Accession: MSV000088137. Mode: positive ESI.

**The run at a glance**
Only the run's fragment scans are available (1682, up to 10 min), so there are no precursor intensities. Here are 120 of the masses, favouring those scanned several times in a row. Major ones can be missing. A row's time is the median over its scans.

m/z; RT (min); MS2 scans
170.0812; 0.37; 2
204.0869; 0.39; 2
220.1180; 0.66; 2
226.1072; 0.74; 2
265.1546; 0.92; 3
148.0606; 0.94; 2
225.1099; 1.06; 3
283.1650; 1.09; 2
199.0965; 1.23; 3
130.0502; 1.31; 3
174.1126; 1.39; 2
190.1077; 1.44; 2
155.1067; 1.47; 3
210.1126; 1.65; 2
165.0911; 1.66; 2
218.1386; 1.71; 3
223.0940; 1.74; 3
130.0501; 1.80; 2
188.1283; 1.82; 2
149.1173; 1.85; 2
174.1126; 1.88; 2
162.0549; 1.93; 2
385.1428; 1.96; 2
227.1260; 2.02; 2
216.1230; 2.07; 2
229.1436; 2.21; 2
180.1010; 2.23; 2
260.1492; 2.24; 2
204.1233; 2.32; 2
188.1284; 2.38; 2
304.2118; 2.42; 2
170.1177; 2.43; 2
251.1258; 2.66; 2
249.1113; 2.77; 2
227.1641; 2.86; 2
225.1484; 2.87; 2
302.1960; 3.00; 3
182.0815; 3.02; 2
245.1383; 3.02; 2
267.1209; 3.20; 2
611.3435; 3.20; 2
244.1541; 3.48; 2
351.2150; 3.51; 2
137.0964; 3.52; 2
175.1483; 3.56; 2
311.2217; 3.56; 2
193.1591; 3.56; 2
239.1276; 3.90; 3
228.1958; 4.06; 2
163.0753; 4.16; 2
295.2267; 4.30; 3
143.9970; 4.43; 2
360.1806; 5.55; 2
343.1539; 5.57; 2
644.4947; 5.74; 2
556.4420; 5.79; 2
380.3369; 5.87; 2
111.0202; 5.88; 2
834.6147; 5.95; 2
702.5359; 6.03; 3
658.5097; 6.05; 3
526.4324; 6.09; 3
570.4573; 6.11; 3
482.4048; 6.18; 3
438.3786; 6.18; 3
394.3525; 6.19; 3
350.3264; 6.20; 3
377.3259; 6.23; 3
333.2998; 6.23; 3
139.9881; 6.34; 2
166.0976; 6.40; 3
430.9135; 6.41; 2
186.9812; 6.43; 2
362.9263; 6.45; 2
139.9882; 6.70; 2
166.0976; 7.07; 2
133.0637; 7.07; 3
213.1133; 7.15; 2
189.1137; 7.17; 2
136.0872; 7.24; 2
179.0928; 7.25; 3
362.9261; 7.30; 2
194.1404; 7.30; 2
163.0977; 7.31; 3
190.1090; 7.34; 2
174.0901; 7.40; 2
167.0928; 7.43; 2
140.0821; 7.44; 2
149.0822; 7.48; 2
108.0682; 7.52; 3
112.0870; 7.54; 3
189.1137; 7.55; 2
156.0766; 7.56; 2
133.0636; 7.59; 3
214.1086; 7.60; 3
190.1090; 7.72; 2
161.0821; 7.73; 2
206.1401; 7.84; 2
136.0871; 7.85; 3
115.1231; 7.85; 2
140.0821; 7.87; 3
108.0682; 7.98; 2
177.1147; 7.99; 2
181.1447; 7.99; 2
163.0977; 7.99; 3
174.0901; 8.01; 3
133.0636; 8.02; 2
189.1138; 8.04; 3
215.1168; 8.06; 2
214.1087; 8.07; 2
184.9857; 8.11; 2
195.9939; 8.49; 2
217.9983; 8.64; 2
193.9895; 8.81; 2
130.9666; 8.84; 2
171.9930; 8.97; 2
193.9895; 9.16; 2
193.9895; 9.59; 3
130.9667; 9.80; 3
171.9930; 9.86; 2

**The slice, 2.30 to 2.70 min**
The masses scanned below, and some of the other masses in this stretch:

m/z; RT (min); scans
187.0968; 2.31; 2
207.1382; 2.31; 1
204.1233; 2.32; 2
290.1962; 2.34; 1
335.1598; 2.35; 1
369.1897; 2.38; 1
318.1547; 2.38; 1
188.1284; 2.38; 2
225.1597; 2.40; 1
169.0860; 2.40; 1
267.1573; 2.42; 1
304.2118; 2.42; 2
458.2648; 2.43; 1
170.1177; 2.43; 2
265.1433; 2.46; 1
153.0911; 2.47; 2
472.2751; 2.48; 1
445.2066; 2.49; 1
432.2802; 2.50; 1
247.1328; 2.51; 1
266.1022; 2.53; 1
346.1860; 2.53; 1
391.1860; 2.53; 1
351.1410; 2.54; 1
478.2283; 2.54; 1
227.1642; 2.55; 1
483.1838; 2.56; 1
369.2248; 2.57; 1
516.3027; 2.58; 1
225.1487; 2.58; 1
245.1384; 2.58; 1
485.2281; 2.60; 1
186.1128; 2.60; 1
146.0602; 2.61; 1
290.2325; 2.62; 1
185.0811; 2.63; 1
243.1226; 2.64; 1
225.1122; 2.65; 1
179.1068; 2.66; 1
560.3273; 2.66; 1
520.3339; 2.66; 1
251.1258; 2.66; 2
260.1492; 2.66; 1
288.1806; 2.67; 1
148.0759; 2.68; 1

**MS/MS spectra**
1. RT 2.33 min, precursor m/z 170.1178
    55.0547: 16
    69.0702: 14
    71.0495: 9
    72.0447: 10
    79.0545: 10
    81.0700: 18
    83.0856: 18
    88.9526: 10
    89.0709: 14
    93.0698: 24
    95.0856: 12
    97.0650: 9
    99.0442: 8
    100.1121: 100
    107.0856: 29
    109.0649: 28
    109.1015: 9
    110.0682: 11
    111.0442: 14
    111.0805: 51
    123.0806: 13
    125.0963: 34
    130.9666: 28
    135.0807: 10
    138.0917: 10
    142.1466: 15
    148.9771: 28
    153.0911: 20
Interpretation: The ion is C9H16NO2+.
Peak formulas, by exact mass: 55.0547 C4H7+ (C5H9NO2 lost); 69.0702 C5H9+ (C4H7NO2 lost); 71.0495 C4H7O+ (C5H9NO lost); 72.0447 C3H6NO+ (C6H10O lost); 79.0545 C6H7+ (C3H9NO2 lost); 81.0700 C6H9+ (C3H7NO2 lost); 83.0856 C6H11+ (C3H5NO2 lost); 93.0698 C7H9+ (C2H7NO2 lost); 95.0856 C7H11+ (C2H5NO2 lost); 97.0650 C6H9O+ (C3H7NO lost); 99.0442 C5H7O2+ (C4H9N lost); 100.1121 C6H14N+ (C3H2O2 lost); 107.0856 C8H11+ (CH5NO2 lost); 109.0649 C7H9O+ (C2H7NO lost); 109.1015 C8H13+ (CH3NO2 lost); 111.0442 C6H7O2+ (C3H9N lost); 111.0805 C7H11O+ (C2H5NO lost); 123.0806 C8H11O+ (CH5NO lost); 125.0963 C8H13O+ (CH3NO lost); 135.0807 C9H11O+ (H2O + NH3 lost); 138.0917 C8H12NO+ (CH4O lost); 153.0911 C9H13O2+ (NH3 lost)

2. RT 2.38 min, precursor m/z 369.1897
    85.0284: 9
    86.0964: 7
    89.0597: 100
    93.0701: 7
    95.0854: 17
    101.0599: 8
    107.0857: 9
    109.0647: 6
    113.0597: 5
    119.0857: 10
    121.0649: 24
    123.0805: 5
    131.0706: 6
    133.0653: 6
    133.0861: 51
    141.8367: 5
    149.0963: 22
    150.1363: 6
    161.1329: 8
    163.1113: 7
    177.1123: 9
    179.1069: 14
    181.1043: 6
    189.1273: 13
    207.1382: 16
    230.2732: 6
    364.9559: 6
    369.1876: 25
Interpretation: Candidate ion formulas, none certain: C19H29O7+, score 0.33. Neutral losses: C6H10O5 to 207.1382, C6H12O6 to 189.1273. Low-mass fragments fit 161.1329 C12H17+, 149.0963 C10H13O+, 133.0861 C6H13O3+, 131.0706 C6H11O3+, 123.0805 C8H11O+, 121.0649 C8H9O+, 119.0857 C9H11+, 113.0597 C6H9O2+, 109.0647 C7H9O+, 107.0857 C8H11+, 101.0599 C5H9O2+, 95.0854 C7H11+, 93.0701 C7H9+, 89.0597 C4H9O2+, 86.0964 C5H12N+, 85.0284 C4H5O2+.

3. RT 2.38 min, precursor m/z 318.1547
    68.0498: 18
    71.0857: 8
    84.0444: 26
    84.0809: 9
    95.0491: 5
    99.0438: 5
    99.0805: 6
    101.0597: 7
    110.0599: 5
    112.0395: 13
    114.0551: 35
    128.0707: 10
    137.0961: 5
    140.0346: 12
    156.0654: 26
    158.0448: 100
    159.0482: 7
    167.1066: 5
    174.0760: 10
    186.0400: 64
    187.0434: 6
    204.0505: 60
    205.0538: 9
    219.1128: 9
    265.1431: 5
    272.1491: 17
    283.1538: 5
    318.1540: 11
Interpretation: Ion C14H24NO7+, likely [M+H]+ of C14H23NO7; structure open.
Peak formulas, by exact mass: 68.0498 C4H6N+; 71.0857 C5H11+; 84.0444 C4H6NO+; 84.0809 C5H10N+; 95.0491 C6H7O+; 99.0438 C5H7O2+; 99.0805 C6H11O+; 101.0597 C5H9O2+; 110.0599 C6H8NO+; 112.0395 C5H6NO2+; 114.0551 C5H8NO2+; 128.0707 C6H10NO2+ (C8H14O5 lost); 137.0961 C9H13O+ (C5H11NO6 lost); 140.0346 C6H6NO3+ (C8H18O4 lost); 156.0654 C7H10NO3+ (C7H14O4 lost); 158.0448 C6H8NO4+ (C8H16O3 lost); 167.1066 C10H15O2+ (C4H9NO5 lost); 174.0760 C7H12NO4+ (C7H12O3 lost); 186.0400 C7H8NO5+ (C7H16O2 lost); 204.0505 C7H10NO6+ (C7H14O lost); 272.1491 C13H22NO5+ (CH2O2 lost); 318.1540 C14H24NO7+ (precursor)

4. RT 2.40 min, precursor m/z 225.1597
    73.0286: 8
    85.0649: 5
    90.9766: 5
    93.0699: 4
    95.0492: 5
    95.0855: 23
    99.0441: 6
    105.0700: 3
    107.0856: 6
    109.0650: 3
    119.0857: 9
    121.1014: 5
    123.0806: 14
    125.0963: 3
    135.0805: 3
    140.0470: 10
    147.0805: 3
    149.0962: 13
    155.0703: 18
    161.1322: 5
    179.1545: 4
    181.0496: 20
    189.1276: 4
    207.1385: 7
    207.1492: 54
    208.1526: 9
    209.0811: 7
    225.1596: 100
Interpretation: Ion C12H21N2O2+, likely [M+H]+ of C12H20N2O2; structure open.
Peak formulas, by exact mass: 73.0286 C3H5O2+ (C9H16N2 lost); 85.0649 C5H9O+ (C7H12N2O lost); 93.0699 C7H9+ (C5H12N2O2 lost); 95.0492 C6H7O+ (C6H14N2O lost); 95.0855 C7H11+ (C5H10N2O2 lost); 99.0441 C5H7O2+ (C7H14N2 lost); 105.0700 C8H9+ (C4H12N2O2 lost); 107.0856 C8H11+ (C4H10N2O2 lost); 109.0650 C7H9O+ (C5H12N2O lost); 119.0857 C9H11+ (C3H10N2O2 lost); 121.1014 C9H13+ (C3H8N2O2 lost); 123.0806 C8H11O+ (C4H10N2O lost); 125.0963 C8H13O+ (C4H8N2O lost); 135.0805 C9H11O+ (C3H10N2O lost); 147.0805 C10H11O+; 149.0962 C10H13O+ (C2H8N2O lost); 179.1545 C11H19N2+ (CH2O2 lost); 207.1492 C12H19N2O+ (H2O lost); 225.1596 C12H21N2O2+ (precursor)

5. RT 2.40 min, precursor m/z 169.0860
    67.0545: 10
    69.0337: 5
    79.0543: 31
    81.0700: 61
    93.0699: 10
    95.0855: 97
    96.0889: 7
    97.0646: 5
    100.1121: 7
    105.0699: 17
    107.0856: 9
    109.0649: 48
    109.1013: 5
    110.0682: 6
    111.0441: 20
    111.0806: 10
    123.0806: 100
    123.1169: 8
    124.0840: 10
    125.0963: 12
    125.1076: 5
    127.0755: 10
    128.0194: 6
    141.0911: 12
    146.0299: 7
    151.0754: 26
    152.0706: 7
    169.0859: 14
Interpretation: The ion is C9H13O3+.
Peak formulas, by exact mass: 67.0545 C5H7+ (C4H6O3 lost); 69.0337 C4H5O+ (C5H8O2 lost); 79.0543 C6H7+ (C3H6O3 lost); 81.0700 C6H9+ (C3H4O3 lost); 93.0699 C7H9+ (C2H4O3 lost); 95.0855 C7H11+ (C2H2O3 lost); 97.0646 C6H9O+ (C3H4O2 lost); 105.0699 C8H9+ (CH2O2 + H2O lost); 107.0856 C8H11+ (CH2O3 lost); 109.0649 C7H9O+ (C2H4O2 lost); 111.0441 C6H7O2+ (C3H6O lost); 111.0806 C7H11O+ (C2H2O2 lost); 123.0806 C8H11O+ (CH2O2 lost); 125.0963 C8H13O+ (CO2 lost); 127.0755 C7H11O2+ (C2H2O lost); 141.0911 C8H13O2+ (CO lost); 151.0754 C9H11O2+ (H2O lost); 169.0859 C9H13O3+ (precursor)

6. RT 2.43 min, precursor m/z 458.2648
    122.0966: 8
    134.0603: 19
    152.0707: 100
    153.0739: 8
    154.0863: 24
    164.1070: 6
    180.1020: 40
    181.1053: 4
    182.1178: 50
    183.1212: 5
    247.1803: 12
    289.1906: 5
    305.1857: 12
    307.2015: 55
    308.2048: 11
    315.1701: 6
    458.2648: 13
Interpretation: Best ion formula, uncertain: C25H36N3O5+.
Peak formulas, by exact mass: 122.0966 C8H12N+; 134.0603 C8H8NO+; 152.0707 C8H10NO2+; 154.0863 C8H12NO2+; 164.1070 C10H14NO+; 180.1020 C10H14NO2+; 182.1178 C10H16NO2+; 247.1803 C15H23N2O+; 289.1906 C17H25N2O2+ (C8H11NO3 lost); 305.1857 C17H25N2O3+ (C8H11NO2 lost); 307.2015 C17H27N2O3+ (C8H9NO2 lost); 315.1701 C18H23N2O3+ (C7H13NO2 lost); 458.2648 C25H36N3O5+ (precursor)

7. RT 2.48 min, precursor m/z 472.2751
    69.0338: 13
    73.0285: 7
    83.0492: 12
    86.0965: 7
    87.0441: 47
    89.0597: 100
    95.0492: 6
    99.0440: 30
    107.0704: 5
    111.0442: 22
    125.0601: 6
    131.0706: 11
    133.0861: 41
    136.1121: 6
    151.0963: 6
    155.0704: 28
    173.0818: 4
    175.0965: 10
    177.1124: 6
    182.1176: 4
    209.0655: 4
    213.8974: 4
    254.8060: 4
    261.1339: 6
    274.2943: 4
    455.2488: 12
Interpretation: The ion is C20H42NO11+.
Peak formulas, by exact mass: 69.0338 C4H5O+; 73.0285 C3H5O2+; 83.0492 C5H7O+; 87.0441 C4H7O2+; 89.0597 C4H9O2+; 95.0492 C6H7O+; 99.0440 C5H7O2+; 107.0704 C4H11O3+; 111.0442 C6H7O2+; 125.0601 C7H9O2+; 131.0706 C6H11O3+; 133.0861 C6H13O3+; 151.0963 C6H15O4+; 155.0704 C8H11O3+; 173.0818 C8H13O4+; 175.0965 C8H15O4+; 177.1124 C8H17O4+; 182.1176 C10H16NO2+; 209.0655 C7H13O7+; 455.2488 C20H39O11+ (NH3 lost)

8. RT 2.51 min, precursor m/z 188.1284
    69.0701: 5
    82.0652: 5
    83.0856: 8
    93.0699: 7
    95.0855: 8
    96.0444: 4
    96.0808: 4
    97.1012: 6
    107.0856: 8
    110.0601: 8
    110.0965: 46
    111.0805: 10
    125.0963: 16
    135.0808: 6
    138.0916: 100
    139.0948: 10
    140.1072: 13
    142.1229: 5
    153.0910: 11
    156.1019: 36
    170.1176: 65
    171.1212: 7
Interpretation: Ion C9H18NO3+, likely [M+H]+ of C9H17NO3; structure open.
Peak formulas, by exact mass: 69.0701 C5H9+ (C4H9NO3 lost); 82.0652 C5H8N+ (C4H10O3 lost); 83.0856 C6H11+ (C3H7NO3 lost); 93.0699 C7H9+; 95.0855 C7H11+ (C2H7NO3 lost); 96.0444 C5H6NO+; 96.0808 C6H10N+ (C3H8O3 lost); 97.1012 C7H13+ (C2H5NO3 lost); 107.0856 C8H11+; 110.0601 C6H8NO+; 110.0965 C7H12N+ (C2H6O3 lost); 111.0805 C7H11O+ (C2H7NO2 lost); 125.0963 C8H13O+ (CH5NO2 lost); 135.0808 C9H11O+ (2 H2O + NH3 lost); 138.0916 C8H12NO+; 140.1072 C8H14NO+ (CH4O2 lost); 142.1229 C8H16NO+ (CH2O2 lost); 153.0910 C9H13O2+ (H2O + NH3 lost); 156.1019 C8H14NO2+ (CH4O lost); 170.1176 C9H16NO2+ (H2O lost)

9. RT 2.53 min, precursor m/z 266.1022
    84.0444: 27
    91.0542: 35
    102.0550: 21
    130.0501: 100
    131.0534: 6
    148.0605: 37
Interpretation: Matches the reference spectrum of N-Phenylacetylglutamic acid. Formula C13H15NO5, ion [M+H]+, structure O=C(O)CCC(NC(=O)Cc1ccccc1)C(=O)O.
Peak formulas, by exact mass: 84.0444 C4H6NO+ (C9H10O4 lost); 91.0542 C7H7+ benzyl/tropylium; 102.0550 C4H8NO2+ (C9H8O3 lost); 130.0501 C5H8NO3+ (C8H8O2 lost); 148.0605 C5H10NO4+ (C8H6O lost)

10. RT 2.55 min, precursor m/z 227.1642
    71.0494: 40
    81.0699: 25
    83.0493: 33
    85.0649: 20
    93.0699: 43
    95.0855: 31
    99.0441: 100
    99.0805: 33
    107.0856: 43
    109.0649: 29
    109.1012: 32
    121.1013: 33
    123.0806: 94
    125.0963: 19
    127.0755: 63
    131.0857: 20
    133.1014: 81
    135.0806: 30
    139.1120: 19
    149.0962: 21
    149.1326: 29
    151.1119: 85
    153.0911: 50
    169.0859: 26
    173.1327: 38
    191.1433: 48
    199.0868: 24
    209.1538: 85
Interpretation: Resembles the [M+H]+ spectrum of 7-methylidene-10-oxo-4-propan-2-ylundec-5-enoic acid (C=C(C=CC(CCC(=O)O)C(C)C)CCC(C)=O, m/z 253.1798); the precursor differs by -C2H2. Likely C13H22O3, observed as [M+H]+. The formula is firmer than the structure.
Peak formulas, by exact mass: 71.0494 C4H7O+ (C9H16O2 lost); 81.0699 C6H9+ (C7H14O3 lost); 83.0493 C5H7O+ (C8H16O2 lost); 85.0649 C5H9O+ (C8H14O2 lost); 93.0699 C7H9+ (C6H14O3 lost); 95.0855 C7H11+ (C6H12O3 lost); 99.0441 C5H7O2+ (C8H16O lost); 107.0856 C8H11+ (C5H12O3 lost); 109.0649 C7H9O+ (C6H14O2 lost); 109.1012 C8H13+ (C5H10O3 lost); 121.1013 C9H13+ (C4H10O3 lost); 123.0806 C8H11O+ (C5H12O2 lost); 127.0755 C7H11O2+ (C6H12O lost); 131.0857 C10H11+; 133.1014 C10H13+; 139.1120 C9H15O+ (C4H8O2 lost); 149.0962 C10H13O+; 149.1326 C11H17+ (C2H6O3 lost); 151.1119 C10H15O+ (C3H8O2 lost); 153.0911 C9H13O2+ (C4H10O lost); 173.1327 C13H17+ (3 H2O lost); 191.1433 C13H19O+ (2 H2O lost); 209.1538 C13H21O2+ (H2O lost)

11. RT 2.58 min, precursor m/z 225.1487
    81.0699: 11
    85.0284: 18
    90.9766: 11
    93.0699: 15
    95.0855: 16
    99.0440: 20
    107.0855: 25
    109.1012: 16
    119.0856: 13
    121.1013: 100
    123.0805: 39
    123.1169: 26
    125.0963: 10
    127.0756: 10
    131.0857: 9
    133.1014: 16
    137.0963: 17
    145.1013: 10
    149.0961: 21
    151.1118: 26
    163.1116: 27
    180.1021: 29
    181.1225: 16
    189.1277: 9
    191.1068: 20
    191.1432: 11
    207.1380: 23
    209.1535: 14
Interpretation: Ion C13H21O3+, likely [M+H]+ of C13H20O3; structure open.
Peak formulas, by exact mass: 81.0699 C6H9+ (C7H12O3 lost); 85.0284 C4H5O2+ (C9H16O lost); 93.0699 C7H9+ (C6H12O3 lost); 95.0855 C7H11+ (C6H10O3 lost); 99.0440 C5H7O2+ (C8H14O lost); 107.0855 C8H11+ (C5H10O3 lost); 109.1012 C8H13+ (C5H8O3 lost); 119.0856 C9H11+ (C4H10O3 lost); 121.1013 C9H13+ (C4H8O3 lost); 123.0805 C8H11O+ (C5H10O2 lost); 123.1169 C9H15+ (C4H6O3 lost); 125.0963 C8H13O+ (C5H8O2 lost); 127.0756 C7H11O2+ (C6H10O lost); 131.0857 C10H11+; 133.1014 C10H13+ (C3H8O3 lost); 137.0963 C9H13O+ (C4H8O2 lost); 145.1013 C11H13+; 149.0961 C10H13O+ (C3H8O2 lost); 151.1118 C10H15O+ (C3H6O2 lost); 163.1116 C11H15O+ (C2H6O2 lost); 181.1225 C11H17O2+ (C2H4O lost); 189.1277 C13H17O+ (2 H2O lost); 191.1068 C12H15O2+; 207.1380 C13H19O2+ (H2O lost)

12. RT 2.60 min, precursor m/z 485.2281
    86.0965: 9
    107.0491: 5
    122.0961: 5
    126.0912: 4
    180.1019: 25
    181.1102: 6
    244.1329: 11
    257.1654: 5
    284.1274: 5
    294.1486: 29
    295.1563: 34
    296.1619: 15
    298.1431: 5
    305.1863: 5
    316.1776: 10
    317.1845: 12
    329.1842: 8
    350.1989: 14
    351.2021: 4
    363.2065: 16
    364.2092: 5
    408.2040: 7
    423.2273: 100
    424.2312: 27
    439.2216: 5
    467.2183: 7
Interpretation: The ion is best explained as C26H33N2O7+.
Peak formulas, by exact mass: 86.0965 C5H12N+; 107.0491 C7H7O+; 122.0961 C8H12N+; 126.0912 C7H12NO+; 180.1019 C10H14NO2+; 244.1329 C15H18NO2+; 257.1654 C16H21N2O+; 284.1274 C17H18NO3+; 294.1486 C19H20NO2+ (C7H13NO5 lost); 295.1563 C19H21NO2+•; 298.1431 C18H20NO3+ (C8H13NO4 lost); 305.1863 C17H25N2O3+ (C9H8O4 lost); 350.1989 C22H26N2O2+•; 363.2065 C23H27N2O2+ (C3H6O5 lost); 423.2273 C25H31N2O4+ (CH2O3 lost); 439.2216 C25H31N2O5+ (CH2O2 lost); 467.2183 C26H31N2O6+ (H2O lost)

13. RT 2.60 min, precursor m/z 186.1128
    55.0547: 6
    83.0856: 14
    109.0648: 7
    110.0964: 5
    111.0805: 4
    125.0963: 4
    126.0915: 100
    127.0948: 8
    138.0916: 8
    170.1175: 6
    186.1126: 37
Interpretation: The ion is C9H16NO3+.
Peak formulas, by exact mass: 55.0547 C4H7+ (C5H9NO3 lost); 83.0856 C6H11+ (C3H5NO3 lost); 109.0648 C7H9O+ (C2H7NO2 lost); 110.0964 C7H12N+ (C2H4O3 lost); 111.0805 C7H11O+ (C2H5NO2 lost); 125.0963 C8H13O+ (CH3NO2 lost); 126.0915 C7H12NO+ (C2H4O2 lost); 138.0916 C8H12NO+ (CH4O2 lost); 186.1126 C9H16NO3+ (precursor)

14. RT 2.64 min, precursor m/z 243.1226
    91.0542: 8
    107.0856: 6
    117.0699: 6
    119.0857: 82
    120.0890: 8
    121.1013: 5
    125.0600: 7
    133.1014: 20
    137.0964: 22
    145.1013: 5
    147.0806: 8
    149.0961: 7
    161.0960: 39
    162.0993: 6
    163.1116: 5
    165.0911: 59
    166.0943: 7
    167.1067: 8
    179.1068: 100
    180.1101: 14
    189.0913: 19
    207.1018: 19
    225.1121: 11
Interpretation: The ion is C12H19O5+.
Peak formulas, by exact mass: 91.0542 C7H7+ (C5H12O5 lost); 107.0856 C8H11+ (C4H8O5 lost); 117.0699 C9H9+; 119.0857 C9H11+ (C3H8O5 lost); 121.1013 C9H13+ (C3H6O5 lost); 125.0600 C7H9O2+ (C5H10O3 lost); 133.1014 C10H13+ (C2H6O5 lost); 137.0964 C9H13O+ (C3H6O4 lost); 145.1013 C11H13+; 147.0806 C10H11O+; 149.0961 C10H13O+ (C2H6O4 lost); 161.0960 C11H13O+; 163.1116 C11H15O+ (CH4O4 lost); 165.0911 C10H13O2+ (C2H6O3 lost); 167.1067 C10H15O2+ (C2H4O3 lost); 179.1068 C11H15O2+ (CH2O2 + H2O lost); 189.0913 C12H13O2+ (3 H2O lost); 207.1018 C12H15O3+ (2 H2O lost); 225.1121 C12H17O4+ (H2O lost)

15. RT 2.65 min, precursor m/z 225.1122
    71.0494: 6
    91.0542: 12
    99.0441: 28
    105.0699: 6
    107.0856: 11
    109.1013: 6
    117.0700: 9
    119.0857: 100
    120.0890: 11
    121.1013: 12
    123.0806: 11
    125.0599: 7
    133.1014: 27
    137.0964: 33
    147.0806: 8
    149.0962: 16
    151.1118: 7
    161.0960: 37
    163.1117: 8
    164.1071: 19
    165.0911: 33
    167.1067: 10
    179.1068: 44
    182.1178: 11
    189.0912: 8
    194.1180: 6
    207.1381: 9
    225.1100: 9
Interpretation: The ion is C12H17O4+.
Peak formulas, by exact mass: 71.0494 C4H7O+ (C8H10O3 lost); 91.0542 C7H7+ (C5H10O4 lost); 99.0441 C5H7O2+ (C7H10O2 lost); 105.0699 C8H9+ (C4H8O4 lost); 107.0856 C8H11+ (C4H6O4 lost); 109.1013 C8H13+ (C4H4O4 lost); 117.0700 C9H9+ (C3H8O4 lost); 119.0857 C9H11+ (C3H6O4 lost); 121.1013 C9H13+ (C3H4O4 lost); 123.0806 C8H11O+ (C4H6O3 lost); 125.0599 C7H9O2+ (C5H8O2 lost); 133.1014 C10H13+ (C2H4O4 lost); 137.0964 C9H13O+ (C3H4O3 lost); 147.0806 C10H11O+ (C2H6O3 lost); 149.0962 C10H13O+ (C2H4O3 lost); 151.1118 C10H15O+ (C2H2O3 lost); 161.0960 C11H13O+ (CH2O2 + H2O lost); 163.1117 C11H15O+ (CH2O3 lost); 165.0911 C10H13O2+ (C2H4O2 lost); 167.1067 C10H15O2+ (C2H2O2 lost); 179.1068 C11H15O2+ (CH2O2 lost); 189.0912 C12H13O2+ (2 H2O lost); 225.1100 C12H17O4+ (precursor)

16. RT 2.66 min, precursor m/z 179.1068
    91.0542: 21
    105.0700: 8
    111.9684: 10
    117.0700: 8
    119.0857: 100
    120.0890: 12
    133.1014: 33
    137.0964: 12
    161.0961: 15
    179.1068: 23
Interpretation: The ion is C11H15O2+.
Peak formulas, by exact mass: 91.0542 C7H7+ (C4H8O2 lost); 105.0700 C8H9+ (C3H6O2 lost); 117.0700 C9H9+ (C2H6O2 lost); 119.0857 C9H11+ (C2H4O2 lost); 133.1014 C10H13+ (CH2O2 lost); 137.0964 C9H13O+ (C2H2O lost); 161.0961 C11H13O+ (H2O lost); 179.1068 C11H15O2+ (precursor)

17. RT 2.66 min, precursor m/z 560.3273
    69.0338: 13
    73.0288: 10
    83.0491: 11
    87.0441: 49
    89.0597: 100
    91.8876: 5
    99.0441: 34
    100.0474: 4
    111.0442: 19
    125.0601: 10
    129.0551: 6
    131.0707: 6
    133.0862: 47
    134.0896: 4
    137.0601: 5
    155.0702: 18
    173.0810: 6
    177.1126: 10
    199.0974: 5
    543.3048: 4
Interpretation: Ion C24H50NO13+, likely [M+NH4]+ of C24H46O13; structure open.
Peak formulas, by exact mass: 69.0338 C4H5O+; 73.0288 C3H5O2+; 83.0491 C5H7O+; 87.0441 C4H7O2+; 89.0597 C4H9O2+; 99.0441 C5H7O2+; 111.0442 C6H7O2+; 125.0601 C7H9O2+; 129.0551 C6H9O3+; 131.0707 C6H11O3+; 133.0862 C6H13O3+; 137.0601 C8H9O2+; 155.0702 C8H11O3+; 173.0810 C8H13O4+; 177.1126 C8H17O4+; 199.0974 C10H15O4+

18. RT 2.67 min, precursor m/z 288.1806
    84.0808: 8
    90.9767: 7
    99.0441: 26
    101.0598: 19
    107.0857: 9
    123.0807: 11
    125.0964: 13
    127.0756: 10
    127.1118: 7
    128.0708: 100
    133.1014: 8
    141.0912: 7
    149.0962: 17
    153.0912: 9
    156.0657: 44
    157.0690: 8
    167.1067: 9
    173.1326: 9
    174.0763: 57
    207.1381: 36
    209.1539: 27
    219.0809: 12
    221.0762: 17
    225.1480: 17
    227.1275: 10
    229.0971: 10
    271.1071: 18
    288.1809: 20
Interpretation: The ion is C14H26NO5+.
Peak formulas, by exact mass: 99.0441 C5H7O2+ (C9H19NO3 lost); 101.0598 C5H9O2+ (C9H17NO3 lost); 107.0857 C8H11+ (C6H15NO5 lost); 123.0807 C8H11O+ (C6H15NO4 lost); 125.0964 C8H13O+ (C6H13NO4 lost); 127.0756 C7H11O2+ (C7H15NO3 lost); 127.1118 C8H15O+ (C6H11NO4 lost); 133.1014 C10H13+; 141.0912 C8H13O2+ (C6H13NO3 lost); 149.0962 C10H13O+; 153.0912 C9H13O2+ (C5H13NO3 lost); 156.0657 C7H10NO3+ (C7H16O2 lost); 167.1067 C10H15O2+ (C4H11NO3 lost); 173.1326 C13H17+; 174.0763 C7H12NO4+ (C7H14O lost); 207.1381 C13H19O2+; 209.1539 C13H21O2+ (CH5NO3 lost); 225.1480 C13H21O3+ (CH5NO2 lost); 227.1275 C12H19O4+ (C2H7NO lost); 288.1809 C14H26NO5+ (precursor)

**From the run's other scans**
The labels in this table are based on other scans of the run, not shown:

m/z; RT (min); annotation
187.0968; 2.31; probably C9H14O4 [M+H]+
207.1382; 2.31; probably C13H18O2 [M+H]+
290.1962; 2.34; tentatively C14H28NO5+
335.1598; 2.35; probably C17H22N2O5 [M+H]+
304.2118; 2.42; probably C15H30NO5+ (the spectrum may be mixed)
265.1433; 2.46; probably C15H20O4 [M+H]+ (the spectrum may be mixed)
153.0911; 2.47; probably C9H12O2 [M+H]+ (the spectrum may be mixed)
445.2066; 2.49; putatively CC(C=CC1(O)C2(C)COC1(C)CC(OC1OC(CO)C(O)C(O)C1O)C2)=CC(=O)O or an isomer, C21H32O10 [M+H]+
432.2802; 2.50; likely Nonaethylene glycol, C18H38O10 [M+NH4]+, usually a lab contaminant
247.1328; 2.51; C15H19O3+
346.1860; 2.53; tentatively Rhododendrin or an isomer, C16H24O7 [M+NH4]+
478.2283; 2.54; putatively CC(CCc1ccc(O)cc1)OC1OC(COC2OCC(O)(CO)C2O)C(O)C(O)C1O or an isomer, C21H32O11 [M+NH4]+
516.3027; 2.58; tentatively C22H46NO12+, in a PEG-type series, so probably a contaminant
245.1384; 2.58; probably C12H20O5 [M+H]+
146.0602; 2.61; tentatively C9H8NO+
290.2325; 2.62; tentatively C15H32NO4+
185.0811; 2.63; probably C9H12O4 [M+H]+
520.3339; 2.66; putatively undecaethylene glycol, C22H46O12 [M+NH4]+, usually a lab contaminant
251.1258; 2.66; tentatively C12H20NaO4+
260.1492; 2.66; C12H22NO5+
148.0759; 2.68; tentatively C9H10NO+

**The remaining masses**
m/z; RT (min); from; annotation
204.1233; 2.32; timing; probably [M+NH4]+ of the molecule that gives 187.0968 (C9H14O4)
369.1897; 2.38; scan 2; not assigned
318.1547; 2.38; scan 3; probably C14H23NO7 [M+H]+
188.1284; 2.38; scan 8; probably C9H17NO3 [M+H]+
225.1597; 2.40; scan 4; probably C12H20N2O2 [M+H]+
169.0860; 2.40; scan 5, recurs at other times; C9H13O3+ (perhaps background, or a peak's tail)
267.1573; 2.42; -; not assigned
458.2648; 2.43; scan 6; tentatively C25H36N3O5+
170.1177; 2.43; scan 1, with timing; probably [M+H-H2O]+ of the molecule that gives 188.1284 (C9H17NO3)
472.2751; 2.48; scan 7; C20H42NO11+, in a PEG-type series, so probably a contaminant
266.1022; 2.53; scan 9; putatively N-Phenylacetylglutamic acid, C13H15NO5 [M+H]+
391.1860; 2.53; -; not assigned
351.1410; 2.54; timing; probably [M+Na]+ of the molecule that gives 346.1860 (tentatively Rhododendrin or an isomer)
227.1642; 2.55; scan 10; probably C13H22O3 [M+H]+
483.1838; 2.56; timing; probably [M+Na]+ of the molecule that gives 478.2283 (C21H32O11)
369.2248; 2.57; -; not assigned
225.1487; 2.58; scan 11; probably C13H20O3 [M+H]+
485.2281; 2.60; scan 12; C26H33N2O7+
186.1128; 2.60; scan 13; C9H16NO3+
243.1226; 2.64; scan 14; C12H19O5+
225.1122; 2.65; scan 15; C12H17O4+
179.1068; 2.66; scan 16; C11H15O2+
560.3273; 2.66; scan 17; probably C24H46O13 [M+NH4]+, in a PEG-type series, so probably a contaminant
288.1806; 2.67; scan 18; C14H26NO5+

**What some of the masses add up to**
- At 2.31 min, 2 masses probably come from one molecule, C9H14O4: 187.0968 [M+H]+ and 204.1233 [M+NH4]+.
- At 2.38 min, 2 masses probably come from one molecule, C9H17NO3: 188.1284 [M+H]+ and 170.1177 [M+H-H2O]+.
- At 2.53 min, 2 masses probably come from one molecule, tentatively Rhododendrin or an isomer (C16H24O7): 346.1860 [M+NH4]+ and 351.1410 [M+Na]+.
- At 2.54 min, 2 masses probably come from one molecule, putatively CC(CCc1ccc(O)cc1)OC1OC(COC2OCC(O)(CO)C2O)C(O)C(O)C1O or an isomer (C21H32O11): 478.2283 [M+NH4]+ and 483.1838 [M+Na]+.